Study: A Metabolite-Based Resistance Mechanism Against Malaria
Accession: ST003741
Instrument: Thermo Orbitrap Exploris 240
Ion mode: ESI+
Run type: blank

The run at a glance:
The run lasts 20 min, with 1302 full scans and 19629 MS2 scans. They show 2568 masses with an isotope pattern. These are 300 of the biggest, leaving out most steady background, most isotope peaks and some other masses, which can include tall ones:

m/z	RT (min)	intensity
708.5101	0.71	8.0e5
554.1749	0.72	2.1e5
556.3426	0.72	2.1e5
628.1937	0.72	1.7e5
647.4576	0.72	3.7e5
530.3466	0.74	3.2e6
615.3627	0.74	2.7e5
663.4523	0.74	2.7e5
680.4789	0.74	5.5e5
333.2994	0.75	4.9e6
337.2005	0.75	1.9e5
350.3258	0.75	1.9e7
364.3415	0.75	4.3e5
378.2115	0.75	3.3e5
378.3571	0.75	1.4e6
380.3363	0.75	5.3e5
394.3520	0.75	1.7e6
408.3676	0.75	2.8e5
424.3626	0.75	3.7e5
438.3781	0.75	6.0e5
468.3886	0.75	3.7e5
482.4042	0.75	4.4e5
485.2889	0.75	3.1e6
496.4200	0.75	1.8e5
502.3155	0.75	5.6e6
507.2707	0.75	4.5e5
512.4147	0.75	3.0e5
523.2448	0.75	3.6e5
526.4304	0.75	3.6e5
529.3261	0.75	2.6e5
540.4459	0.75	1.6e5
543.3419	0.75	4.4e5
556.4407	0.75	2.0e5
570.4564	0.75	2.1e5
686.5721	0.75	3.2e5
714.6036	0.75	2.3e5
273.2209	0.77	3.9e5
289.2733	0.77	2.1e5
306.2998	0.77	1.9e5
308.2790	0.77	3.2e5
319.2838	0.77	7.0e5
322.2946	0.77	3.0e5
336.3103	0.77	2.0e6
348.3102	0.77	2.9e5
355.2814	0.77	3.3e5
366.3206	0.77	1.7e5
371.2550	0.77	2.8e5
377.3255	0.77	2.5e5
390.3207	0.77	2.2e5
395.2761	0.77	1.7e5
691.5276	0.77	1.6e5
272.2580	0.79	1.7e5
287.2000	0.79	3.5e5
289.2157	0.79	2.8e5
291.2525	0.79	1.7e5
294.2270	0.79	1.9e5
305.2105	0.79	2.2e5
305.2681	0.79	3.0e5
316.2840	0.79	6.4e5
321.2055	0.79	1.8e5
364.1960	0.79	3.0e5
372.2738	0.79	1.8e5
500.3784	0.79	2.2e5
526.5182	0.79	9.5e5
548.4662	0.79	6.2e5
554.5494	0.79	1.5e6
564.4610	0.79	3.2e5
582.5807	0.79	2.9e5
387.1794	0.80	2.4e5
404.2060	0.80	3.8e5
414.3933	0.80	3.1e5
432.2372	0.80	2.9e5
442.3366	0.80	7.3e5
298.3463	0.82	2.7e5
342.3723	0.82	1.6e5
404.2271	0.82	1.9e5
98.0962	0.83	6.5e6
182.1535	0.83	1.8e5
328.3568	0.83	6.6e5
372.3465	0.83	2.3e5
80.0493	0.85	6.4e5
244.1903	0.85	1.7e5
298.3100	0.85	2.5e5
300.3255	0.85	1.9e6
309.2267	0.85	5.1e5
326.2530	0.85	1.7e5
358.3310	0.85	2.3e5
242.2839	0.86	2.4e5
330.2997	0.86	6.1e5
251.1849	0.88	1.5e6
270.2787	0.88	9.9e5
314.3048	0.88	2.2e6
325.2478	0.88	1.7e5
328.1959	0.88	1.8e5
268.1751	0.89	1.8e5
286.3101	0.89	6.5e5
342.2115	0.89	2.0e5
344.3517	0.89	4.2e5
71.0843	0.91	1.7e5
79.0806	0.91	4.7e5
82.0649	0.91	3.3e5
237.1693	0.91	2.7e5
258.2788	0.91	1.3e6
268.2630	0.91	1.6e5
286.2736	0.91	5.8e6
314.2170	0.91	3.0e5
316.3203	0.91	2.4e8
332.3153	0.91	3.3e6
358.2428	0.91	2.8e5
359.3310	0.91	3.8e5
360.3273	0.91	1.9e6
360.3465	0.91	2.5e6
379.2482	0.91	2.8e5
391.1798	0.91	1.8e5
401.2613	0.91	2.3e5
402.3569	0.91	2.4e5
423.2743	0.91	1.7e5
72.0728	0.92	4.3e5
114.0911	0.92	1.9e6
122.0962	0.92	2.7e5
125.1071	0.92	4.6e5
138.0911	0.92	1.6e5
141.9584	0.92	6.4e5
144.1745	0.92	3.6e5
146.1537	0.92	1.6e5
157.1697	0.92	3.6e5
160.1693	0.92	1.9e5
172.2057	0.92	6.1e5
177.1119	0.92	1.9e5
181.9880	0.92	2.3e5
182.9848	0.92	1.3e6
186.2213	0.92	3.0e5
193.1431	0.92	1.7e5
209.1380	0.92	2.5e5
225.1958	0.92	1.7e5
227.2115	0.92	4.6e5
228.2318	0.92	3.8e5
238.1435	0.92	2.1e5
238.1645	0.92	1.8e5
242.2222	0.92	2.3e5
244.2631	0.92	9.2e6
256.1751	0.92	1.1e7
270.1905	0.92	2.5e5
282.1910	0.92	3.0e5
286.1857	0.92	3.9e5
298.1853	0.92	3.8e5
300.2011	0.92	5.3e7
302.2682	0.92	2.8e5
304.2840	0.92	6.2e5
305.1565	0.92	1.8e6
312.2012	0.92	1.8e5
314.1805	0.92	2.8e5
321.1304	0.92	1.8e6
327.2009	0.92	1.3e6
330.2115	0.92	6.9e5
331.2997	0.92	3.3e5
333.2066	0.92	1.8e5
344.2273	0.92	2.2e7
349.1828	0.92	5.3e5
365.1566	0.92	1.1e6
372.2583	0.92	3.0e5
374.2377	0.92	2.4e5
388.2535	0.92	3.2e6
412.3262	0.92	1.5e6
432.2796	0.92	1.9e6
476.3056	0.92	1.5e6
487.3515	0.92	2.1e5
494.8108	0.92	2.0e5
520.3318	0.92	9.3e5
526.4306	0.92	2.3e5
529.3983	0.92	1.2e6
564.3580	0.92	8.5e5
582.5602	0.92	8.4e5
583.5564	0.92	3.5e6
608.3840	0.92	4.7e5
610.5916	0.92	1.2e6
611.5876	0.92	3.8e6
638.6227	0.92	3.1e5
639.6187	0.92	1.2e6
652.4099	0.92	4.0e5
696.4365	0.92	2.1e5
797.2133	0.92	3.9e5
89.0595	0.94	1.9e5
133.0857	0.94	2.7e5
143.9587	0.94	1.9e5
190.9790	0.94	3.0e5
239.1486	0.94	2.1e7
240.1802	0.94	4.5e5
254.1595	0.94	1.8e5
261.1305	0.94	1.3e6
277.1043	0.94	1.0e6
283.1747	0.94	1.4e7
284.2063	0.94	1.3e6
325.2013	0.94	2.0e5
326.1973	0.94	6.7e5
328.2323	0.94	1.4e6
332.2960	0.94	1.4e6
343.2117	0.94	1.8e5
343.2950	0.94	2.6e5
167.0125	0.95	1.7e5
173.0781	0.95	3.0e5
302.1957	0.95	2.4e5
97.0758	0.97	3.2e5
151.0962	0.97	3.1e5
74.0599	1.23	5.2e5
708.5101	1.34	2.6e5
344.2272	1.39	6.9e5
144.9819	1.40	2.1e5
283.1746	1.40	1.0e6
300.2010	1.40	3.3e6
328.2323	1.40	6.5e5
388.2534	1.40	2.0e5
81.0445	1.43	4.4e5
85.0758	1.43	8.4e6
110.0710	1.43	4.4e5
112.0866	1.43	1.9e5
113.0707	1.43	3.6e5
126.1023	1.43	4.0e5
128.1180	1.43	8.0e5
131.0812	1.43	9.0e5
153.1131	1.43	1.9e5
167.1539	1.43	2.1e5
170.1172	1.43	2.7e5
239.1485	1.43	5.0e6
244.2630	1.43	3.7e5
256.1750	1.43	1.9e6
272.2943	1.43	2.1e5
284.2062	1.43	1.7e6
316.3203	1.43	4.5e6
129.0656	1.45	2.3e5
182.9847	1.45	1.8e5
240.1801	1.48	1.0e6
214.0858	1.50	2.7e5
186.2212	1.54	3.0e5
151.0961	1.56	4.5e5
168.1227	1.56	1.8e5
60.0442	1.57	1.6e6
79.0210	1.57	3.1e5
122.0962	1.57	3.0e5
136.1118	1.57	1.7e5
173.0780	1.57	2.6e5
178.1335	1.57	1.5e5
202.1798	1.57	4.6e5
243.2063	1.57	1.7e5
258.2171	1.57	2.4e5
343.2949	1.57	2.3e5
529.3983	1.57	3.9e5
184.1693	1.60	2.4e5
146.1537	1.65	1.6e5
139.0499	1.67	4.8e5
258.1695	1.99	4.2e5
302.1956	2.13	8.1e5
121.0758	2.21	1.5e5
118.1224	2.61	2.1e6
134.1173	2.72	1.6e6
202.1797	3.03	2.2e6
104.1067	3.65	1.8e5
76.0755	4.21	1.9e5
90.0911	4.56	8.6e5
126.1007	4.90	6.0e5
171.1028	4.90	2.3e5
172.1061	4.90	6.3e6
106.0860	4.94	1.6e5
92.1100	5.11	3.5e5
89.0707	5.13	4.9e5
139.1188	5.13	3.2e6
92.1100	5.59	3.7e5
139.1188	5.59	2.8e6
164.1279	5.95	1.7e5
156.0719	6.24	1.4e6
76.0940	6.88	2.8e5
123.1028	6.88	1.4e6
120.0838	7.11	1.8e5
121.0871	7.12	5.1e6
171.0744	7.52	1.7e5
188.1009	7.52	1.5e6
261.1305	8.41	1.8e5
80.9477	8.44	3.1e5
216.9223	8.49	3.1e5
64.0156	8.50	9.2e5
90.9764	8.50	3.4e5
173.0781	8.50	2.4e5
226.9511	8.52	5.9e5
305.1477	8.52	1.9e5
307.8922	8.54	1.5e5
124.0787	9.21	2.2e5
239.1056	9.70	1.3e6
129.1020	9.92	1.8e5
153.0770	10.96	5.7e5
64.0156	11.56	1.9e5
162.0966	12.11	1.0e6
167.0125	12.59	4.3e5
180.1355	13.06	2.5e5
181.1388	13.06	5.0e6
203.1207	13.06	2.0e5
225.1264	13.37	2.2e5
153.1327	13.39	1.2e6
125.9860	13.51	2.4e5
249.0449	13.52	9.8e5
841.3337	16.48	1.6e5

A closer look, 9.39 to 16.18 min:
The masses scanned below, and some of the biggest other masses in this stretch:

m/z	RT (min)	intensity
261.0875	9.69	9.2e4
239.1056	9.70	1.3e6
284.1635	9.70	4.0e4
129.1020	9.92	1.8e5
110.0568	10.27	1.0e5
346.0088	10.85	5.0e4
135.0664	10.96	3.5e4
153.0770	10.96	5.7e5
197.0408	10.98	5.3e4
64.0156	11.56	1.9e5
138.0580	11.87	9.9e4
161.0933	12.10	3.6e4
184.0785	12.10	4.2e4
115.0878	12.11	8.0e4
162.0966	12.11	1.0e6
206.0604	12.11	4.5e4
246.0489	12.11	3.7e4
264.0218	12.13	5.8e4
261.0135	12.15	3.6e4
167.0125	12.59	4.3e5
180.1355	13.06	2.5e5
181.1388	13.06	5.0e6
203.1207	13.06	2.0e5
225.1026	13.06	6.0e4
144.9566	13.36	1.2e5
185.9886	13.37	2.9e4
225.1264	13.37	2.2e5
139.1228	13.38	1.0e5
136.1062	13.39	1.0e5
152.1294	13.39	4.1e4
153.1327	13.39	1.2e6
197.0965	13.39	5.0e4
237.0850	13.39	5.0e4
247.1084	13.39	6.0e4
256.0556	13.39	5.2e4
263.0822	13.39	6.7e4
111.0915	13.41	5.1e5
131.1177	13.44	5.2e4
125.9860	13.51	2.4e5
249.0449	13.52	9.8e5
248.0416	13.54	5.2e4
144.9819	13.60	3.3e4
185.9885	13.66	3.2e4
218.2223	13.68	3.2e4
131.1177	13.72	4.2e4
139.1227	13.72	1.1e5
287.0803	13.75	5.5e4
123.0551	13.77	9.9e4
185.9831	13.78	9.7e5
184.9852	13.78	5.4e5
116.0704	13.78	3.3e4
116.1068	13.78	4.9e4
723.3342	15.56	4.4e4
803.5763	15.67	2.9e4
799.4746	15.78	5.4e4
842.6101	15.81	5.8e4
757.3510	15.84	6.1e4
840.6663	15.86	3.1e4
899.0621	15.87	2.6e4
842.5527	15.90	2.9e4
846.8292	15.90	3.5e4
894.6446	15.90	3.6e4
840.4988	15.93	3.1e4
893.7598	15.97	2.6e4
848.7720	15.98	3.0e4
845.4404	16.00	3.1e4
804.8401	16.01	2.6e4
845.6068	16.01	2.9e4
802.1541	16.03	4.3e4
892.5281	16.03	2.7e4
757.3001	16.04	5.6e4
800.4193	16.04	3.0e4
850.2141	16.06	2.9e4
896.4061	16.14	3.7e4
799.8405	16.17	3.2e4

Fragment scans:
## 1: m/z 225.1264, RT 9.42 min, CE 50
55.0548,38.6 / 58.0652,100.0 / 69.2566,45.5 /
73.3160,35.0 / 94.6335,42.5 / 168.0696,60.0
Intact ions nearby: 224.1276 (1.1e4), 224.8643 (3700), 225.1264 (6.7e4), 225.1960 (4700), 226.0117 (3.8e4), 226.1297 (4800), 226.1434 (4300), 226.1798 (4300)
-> Ion C8H21N2O3S+, likely [M+H]+ of C8H20N2O3S; structure open.
Peaks:
  m/z 168.0696 C5H14NO3S+ (C3H7N lost)
  m/z 58.0652 C3H8N+
  m/z 55.0548 C4H7+

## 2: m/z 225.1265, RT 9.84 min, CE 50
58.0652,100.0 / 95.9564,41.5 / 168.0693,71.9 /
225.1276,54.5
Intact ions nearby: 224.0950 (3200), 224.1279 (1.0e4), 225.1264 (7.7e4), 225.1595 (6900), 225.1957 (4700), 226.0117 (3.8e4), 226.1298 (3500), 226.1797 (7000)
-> Best ion formula, uncertain: C8H21N2O3S+. Likely class: Organic sulfonic acids and derivatives.
Peaks:
  m/z 225.1276 C8H21N2O3S+ precursor
  m/z 168.0693 C5H14NO3S+ (C3H7N lost)
  m/z 58.0652 C3H8N+

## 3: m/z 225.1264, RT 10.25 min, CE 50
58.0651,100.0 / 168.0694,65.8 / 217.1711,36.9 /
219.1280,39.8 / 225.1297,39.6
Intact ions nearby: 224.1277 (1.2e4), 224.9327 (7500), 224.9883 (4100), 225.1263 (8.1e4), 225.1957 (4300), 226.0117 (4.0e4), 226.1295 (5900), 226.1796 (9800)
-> Best ion formula, uncertain: C8H21N2O3S+.
Peaks:
  m/z 168.0694 C5H14NO3S+ (C3H7N lost)
  m/z 58.0651 C3H8N+

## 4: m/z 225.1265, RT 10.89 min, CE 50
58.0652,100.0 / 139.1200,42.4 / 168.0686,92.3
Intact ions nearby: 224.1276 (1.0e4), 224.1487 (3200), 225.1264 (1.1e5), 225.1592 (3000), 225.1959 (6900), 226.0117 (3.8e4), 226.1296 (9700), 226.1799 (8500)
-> Best ion formula, uncertain: C8H21N2O3S+.
Peaks:
  m/z 168.0686 C5H14NO3S+ (C3H7N lost)
  m/z 58.0652 C3H8N+

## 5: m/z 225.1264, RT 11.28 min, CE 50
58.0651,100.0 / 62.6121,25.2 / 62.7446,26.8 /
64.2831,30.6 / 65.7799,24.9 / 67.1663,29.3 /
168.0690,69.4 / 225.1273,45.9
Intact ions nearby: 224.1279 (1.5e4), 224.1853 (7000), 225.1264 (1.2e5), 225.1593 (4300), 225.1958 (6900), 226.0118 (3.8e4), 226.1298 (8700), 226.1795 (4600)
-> The ion is C8H21N2O3S+.
Peaks:
  m/z 225.1273 C8H21N2O3S+ precursor
  m/z 168.0690 C5H14NO3S+ (C3H7N lost)
  m/z 58.0651 C3H8N+

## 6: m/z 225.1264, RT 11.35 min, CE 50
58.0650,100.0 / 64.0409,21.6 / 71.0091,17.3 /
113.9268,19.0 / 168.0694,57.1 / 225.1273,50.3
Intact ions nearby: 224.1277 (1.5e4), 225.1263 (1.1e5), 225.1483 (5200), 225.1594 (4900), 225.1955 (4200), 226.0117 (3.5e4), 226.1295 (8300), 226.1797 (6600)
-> Best ion formula, uncertain: C8H21N2O3S+.
Peaks:
  m/z 225.1273 C8H21N2O3S+ precursor
  m/z 168.0694 C5H14NO3S+ (C3H7N lost)
  m/z 58.0650 C3H8N+

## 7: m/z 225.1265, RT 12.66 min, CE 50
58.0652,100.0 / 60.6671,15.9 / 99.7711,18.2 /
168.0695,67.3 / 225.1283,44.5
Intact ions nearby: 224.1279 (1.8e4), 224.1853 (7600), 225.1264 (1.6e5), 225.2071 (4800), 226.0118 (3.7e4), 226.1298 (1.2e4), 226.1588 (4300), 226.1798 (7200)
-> The ion is C8H21N2O3S+.
Peaks:
  m/z 225.1283 C8H21N2O3S+ precursor
  m/z 168.0695 C5H14NO3S+ (C3H7N lost)
  m/z 58.0652 C3H8N+

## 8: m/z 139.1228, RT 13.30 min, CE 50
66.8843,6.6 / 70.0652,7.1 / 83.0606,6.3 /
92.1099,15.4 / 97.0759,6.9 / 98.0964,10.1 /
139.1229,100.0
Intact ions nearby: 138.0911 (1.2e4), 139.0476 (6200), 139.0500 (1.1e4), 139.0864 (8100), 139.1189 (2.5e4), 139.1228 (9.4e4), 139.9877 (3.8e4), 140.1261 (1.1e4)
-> Best ion formula, uncertain: C8H15N2+.
Peaks:
  m/z 139.1229 C8H15N2+ precursor
  m/z 98.0964 C6H12N+ (C2H3N lost)
  m/z 97.0759 C5H9N2+ (C3H6 lost)
  m/z 83.0606 C4H7N2+ (C4H8 lost)
  m/z 70.0652 C4H8N+ (C4H7N lost)

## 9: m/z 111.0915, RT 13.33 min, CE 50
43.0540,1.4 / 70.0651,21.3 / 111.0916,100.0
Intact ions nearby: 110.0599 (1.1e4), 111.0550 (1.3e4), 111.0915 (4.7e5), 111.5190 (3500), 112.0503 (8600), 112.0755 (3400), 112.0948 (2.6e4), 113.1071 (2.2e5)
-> The ion is C6H11N2+. This scan alone may not settle the call.
Peaks:
  m/z 111.0916 C6H11N2+ precursor
  m/z 70.0651 C4H8N+ (C2H3N lost)
  m/z 43.0540 C3H7+ (C3H4N2 lost)

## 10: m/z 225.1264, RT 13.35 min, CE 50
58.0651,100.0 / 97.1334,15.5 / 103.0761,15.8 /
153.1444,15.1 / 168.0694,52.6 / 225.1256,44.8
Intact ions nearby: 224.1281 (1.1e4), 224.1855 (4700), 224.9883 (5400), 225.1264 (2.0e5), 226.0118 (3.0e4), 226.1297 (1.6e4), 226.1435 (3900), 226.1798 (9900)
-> Best ion formula, uncertain: C8H21N2O3S+.
Peaks:
  m/z 225.1256 C8H21N2O3S+ precursor
  m/z 168.0694 C5H14NO3S+ (C3H7N lost)
  m/z 103.0761 C5H11O2+
  m/z 58.0651 C3H8N+

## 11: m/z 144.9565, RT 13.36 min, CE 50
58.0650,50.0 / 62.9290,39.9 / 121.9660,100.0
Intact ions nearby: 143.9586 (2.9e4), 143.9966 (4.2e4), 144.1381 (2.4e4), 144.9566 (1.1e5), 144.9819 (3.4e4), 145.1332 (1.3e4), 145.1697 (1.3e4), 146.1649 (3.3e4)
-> Reads as inorganic or metal-containing ion.

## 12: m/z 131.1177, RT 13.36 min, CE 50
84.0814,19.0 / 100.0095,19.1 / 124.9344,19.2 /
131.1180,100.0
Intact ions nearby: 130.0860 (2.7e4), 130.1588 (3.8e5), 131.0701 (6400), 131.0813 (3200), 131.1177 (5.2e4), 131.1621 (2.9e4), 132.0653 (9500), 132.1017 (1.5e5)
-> Best ion formula, uncertain: C6H15N2O+.

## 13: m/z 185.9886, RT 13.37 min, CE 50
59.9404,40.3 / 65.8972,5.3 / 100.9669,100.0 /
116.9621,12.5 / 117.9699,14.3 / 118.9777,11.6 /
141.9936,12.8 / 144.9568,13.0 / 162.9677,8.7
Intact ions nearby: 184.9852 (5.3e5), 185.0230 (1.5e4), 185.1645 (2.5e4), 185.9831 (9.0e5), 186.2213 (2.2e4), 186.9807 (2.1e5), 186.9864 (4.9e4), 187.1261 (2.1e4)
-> Reads as inorganic or metal-containing ion. The spectrum may be mixed.

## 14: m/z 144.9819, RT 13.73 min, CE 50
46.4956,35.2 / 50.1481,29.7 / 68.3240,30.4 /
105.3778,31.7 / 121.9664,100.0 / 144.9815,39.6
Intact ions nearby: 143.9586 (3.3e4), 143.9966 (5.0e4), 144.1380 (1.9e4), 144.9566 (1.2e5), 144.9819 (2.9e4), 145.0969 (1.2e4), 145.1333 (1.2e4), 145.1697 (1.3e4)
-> Reads as inorganic or metal-containing ion. This scan alone may not settle the call. The spectrum may be mixed.

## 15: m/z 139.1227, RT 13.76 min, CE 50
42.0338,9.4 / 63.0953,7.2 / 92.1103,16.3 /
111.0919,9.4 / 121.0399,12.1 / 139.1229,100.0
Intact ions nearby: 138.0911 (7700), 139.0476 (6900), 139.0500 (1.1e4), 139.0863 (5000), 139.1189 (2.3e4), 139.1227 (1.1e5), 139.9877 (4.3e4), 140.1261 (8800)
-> The ion is C8H15N2+. This scan alone may not settle the call.

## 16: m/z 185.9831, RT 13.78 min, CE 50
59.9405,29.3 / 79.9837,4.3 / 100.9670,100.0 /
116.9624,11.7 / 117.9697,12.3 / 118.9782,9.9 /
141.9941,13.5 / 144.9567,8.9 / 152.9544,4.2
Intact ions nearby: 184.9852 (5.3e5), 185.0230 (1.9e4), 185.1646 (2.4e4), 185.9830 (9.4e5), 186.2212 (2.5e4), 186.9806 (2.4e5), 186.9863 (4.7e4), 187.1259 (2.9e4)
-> Reads as inorganic or metal-containing ion.

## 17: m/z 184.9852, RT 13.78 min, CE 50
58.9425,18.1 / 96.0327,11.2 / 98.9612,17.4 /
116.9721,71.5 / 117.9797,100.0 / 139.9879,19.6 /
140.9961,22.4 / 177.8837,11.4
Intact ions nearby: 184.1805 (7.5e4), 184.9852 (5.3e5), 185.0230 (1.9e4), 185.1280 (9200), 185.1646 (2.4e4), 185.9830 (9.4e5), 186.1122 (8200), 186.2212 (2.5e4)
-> Reads as inorganic or metal-containing ion.

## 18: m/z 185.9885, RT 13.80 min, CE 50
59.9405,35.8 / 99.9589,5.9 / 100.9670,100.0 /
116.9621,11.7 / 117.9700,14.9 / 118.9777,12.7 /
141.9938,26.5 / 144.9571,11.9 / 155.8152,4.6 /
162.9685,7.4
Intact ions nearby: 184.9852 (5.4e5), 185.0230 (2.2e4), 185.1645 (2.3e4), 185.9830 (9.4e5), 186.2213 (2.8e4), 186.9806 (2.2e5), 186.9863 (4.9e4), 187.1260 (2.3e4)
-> Reads as inorganic or metal-containing ion. The spectrum may be mixed.

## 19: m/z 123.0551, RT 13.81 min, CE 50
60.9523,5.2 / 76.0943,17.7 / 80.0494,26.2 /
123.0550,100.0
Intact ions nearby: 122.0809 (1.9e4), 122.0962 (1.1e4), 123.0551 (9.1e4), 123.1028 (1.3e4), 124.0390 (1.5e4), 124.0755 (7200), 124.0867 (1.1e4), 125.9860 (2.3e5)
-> Ion C6H7N2O+, likely [M+H]+ of C6H6N2O; structure open.
Ranked candidates for C6H6N2O [M+H]+:
  0.32 Nicotinamide, NC(=O)c1cccnc1
  0.15 4H-pyrrolo[1,2-e][1,2,5]oxadiazine, C1=NOc2cccn2C1
  0.11 Isonicotinamide, NC(=O)c1ccncc1
  0.42 something else
Peaks:
  m/z 123.0550 C6H7N2O+ precursor
  m/z 80.0494 C5H6N+ (HNCO lost)

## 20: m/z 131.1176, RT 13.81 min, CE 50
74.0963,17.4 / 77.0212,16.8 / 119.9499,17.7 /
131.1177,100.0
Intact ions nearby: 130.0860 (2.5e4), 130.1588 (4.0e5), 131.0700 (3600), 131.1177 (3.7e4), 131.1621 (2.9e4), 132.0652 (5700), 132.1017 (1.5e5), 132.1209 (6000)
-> Best ion formula, uncertain: C6H15N2O+.

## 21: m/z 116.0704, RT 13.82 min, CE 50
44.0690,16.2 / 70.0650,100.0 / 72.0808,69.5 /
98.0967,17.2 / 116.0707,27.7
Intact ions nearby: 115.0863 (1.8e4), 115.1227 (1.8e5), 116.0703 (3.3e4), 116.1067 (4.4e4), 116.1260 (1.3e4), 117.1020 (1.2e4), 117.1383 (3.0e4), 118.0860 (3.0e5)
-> Ion C5H10NO2+, likely [M+H]+ of C5H9NO2; structure open. The spectrum may be mixed.
Peaks:
  m/z 116.0707 C5H10NO2+ precursor
  m/z 72.0808 C4H10N+ (CO2 lost)
  m/z 70.0650 C4H8N+ (CH2O2 lost)

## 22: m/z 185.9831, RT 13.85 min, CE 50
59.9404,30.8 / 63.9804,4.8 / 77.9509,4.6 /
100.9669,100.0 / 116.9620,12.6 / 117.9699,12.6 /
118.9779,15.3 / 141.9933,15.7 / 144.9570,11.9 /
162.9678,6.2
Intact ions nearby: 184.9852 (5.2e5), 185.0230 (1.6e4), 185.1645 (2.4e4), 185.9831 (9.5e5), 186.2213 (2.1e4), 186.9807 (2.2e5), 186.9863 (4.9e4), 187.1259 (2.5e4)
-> Reads as inorganic or metal-containing ion.

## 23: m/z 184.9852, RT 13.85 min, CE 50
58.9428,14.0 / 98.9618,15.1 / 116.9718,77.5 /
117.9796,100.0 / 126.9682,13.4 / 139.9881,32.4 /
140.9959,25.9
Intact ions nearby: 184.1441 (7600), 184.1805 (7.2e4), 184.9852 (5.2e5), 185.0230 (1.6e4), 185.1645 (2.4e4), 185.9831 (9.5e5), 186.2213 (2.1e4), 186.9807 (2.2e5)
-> Reads as inorganic or metal-containing ion.

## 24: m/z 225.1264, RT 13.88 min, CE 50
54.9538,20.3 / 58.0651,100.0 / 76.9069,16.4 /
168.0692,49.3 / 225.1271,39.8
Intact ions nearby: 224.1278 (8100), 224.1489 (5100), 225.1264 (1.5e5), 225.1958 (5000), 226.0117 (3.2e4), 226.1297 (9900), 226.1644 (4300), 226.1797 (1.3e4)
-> Best ion formula, uncertain: C8H21N2O3S+.
Peaks:
  m/z 225.1271 C8H21N2O3S+ precursor
  m/z 168.0692 C5H14NO3S+ (C3H7N lost)
  m/z 58.0651 C3H8N+

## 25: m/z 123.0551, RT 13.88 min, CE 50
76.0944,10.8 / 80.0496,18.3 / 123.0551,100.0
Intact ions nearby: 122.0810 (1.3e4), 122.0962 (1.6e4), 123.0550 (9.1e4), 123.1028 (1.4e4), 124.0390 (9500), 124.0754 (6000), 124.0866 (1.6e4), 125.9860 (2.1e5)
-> Ion C6H7N2O+, likely [M+H]+ of C6H6N2O; structure open. This scan alone may not settle the call.
Ranked candidates for C6H6N2O [M+H]+:
  0.39 Nicotinamide, NC(=O)c1cccnc1
  0.07 4H-pyrrolo[1,2-e][1,2,5]oxadiazine, C1=NOc2cccn2C1
  0.07 Isonicotinamide, NC(=O)c1ccncc1
  0.47 something else
Peaks:
  m/z 123.0551 C6H7N2O+ precursor
  m/z 80.0496 C5H6N+ (HNCO lost)

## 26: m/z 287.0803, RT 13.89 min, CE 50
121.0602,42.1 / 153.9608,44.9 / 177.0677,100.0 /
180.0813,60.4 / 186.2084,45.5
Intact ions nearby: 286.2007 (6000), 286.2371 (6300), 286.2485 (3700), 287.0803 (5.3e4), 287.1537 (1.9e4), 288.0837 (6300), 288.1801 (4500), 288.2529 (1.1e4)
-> Best ion formula, uncertain: C9H21O6P2+. This scan alone may not settle the call.

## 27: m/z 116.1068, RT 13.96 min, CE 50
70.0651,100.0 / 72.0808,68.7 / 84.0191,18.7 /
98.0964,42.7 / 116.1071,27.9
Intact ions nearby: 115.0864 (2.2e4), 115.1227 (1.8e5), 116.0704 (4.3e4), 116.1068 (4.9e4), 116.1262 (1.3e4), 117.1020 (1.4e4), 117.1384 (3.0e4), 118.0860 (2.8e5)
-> The ion is C6H14NO+.
Peaks:
  m/z 116.1071 C6H14NO+ precursor
  m/z 98.0964 C6H12N+ (H2O lost)
  m/z 72.0808 C4H10N+ (C2H4O lost)
  m/z 70.0651 C4H8N+ (C2H6O lost)

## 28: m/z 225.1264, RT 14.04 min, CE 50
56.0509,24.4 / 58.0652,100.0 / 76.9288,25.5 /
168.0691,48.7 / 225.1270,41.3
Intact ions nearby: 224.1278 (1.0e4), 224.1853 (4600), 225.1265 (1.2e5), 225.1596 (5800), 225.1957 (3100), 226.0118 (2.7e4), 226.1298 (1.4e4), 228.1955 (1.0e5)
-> The ion is C8H21N2O3S+. This scan alone may not settle the call.
Peaks:
  m/z 225.1270 C8H21N2O3S+ precursor
  m/z 168.0691 C5H14NO3S+ (C3H7N lost)
  m/z 58.0652 C3H8N+

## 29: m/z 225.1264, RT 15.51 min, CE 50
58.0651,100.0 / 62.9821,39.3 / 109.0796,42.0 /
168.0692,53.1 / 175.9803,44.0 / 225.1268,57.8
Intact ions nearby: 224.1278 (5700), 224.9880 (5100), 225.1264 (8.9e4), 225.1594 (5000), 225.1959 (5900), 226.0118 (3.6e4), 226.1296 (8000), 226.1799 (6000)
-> The ion is C8H21N2O3S+. This scan alone may not settle the call.
Peaks:
  m/z 225.1268 C8H21N2O3S+ precursor
  m/z 168.0692 C5H14NO3S+ (C3H7N lost)
  m/z 58.0651 C3H8N+

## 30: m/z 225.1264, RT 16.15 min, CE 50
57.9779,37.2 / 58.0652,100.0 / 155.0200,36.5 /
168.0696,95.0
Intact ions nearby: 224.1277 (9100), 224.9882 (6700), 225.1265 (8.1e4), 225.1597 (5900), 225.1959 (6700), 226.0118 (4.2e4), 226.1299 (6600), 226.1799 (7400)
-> Best ion formula, uncertain: C8H21N2O3S+.
Peaks:
  m/z 168.0696 C5H14NO3S+ (C3H7N lost)
  m/z 58.0652 C3H8N+

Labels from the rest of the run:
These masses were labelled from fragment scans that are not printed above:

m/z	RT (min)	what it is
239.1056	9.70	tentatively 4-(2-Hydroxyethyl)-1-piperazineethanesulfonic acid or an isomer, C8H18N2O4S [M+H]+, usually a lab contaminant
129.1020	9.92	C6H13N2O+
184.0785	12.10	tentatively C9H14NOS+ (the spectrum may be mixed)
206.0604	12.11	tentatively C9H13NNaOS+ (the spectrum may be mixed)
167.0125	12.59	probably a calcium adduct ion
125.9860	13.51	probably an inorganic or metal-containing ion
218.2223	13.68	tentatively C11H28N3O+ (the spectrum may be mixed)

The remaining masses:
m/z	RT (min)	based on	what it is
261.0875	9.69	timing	probably [M+Na]+ of the molecule that gives 239.1056 (C8H18N2O4S), usually a lab contaminant
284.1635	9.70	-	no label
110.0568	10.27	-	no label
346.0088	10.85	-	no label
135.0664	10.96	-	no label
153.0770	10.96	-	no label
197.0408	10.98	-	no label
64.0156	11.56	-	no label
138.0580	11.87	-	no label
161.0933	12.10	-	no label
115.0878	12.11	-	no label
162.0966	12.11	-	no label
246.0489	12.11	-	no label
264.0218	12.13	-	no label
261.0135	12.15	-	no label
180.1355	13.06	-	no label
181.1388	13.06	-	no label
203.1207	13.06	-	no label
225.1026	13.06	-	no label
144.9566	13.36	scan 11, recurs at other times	probably an inorganic or metal-containing ion (perhaps background, or a peak's tail)
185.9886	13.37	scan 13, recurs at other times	probably an inorganic or metal-containing ion (perhaps background, or a peak's tail)
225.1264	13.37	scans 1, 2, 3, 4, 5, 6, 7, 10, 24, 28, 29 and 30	probably C8H20N2O3S [M+H]+
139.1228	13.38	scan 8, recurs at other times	tentatively C8H15N2+ (perhaps background, or a peak's tail)
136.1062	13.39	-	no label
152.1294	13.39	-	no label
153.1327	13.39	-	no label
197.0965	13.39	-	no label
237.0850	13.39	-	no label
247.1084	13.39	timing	probably [M+Na]+ of the molecule that gives 225.1264 (C8H20N2O3S)
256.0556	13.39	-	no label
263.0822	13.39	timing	probably [M+K]+ of the molecule that gives 225.1264 (C8H20N2O3S)
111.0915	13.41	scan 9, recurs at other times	probably C6H11N2+ (perhaps background, or a peak's tail)
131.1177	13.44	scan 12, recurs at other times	tentatively C6H15N2O+ (perhaps background, or a peak's tail)
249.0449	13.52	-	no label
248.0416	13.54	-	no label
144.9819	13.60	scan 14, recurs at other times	probably an inorganic or metal-containing ion (perhaps background, or a peak's tail)
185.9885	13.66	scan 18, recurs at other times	probably an inorganic or metal-containing ion (perhaps background, or a peak's tail)
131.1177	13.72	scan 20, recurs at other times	tentatively C6H15N2O+ (perhaps background, or a peak's tail)
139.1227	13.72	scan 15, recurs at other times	probably C8H15N2+ (perhaps background, or a peak's tail)
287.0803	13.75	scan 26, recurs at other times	tentatively C9H21O6P2+ (perhaps background, or a peak's tail)
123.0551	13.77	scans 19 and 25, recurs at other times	probably C6H6N2O [M+H]+ (perhaps background, or a peak's tail)
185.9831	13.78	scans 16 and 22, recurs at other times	probably an inorganic or metal-containing ion (perhaps background, or a peak's tail)
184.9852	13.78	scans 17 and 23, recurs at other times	probably an inorganic or metal-containing ion (perhaps background, or a peak's tail)
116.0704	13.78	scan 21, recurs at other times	probably C5H9NO2 [M+H]+ (the spectrum may be mixed) (perhaps background, or a peak's tail)
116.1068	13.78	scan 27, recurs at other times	C6H14NO+ (perhaps background, or a peak's tail)
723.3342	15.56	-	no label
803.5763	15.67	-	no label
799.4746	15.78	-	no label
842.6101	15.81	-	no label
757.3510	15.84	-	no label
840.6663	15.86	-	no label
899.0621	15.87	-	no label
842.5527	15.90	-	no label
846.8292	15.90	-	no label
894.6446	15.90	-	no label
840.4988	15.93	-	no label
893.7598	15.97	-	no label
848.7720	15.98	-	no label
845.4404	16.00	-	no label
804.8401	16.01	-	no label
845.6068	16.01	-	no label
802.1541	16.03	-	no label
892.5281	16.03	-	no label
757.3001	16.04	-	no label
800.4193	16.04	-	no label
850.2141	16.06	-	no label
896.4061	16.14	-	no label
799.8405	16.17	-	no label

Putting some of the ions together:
- At 9.70 min, 2 masses probably come from one molecule, tentatively 4-(2-Hydroxyethyl)-1-piperazineethanesulfonic acid or an isomer (C8H18N2O4S), usually a lab contaminant: 239.1056 [M+H]+ and 261.0875 [M+Na]+.
- At 13.37 min, 3 masses probably come from one molecule, C8H20N2O3S: 225.1264 [M+H]+, 247.1084 [M+Na]+ and 263.0822 [M+K]+.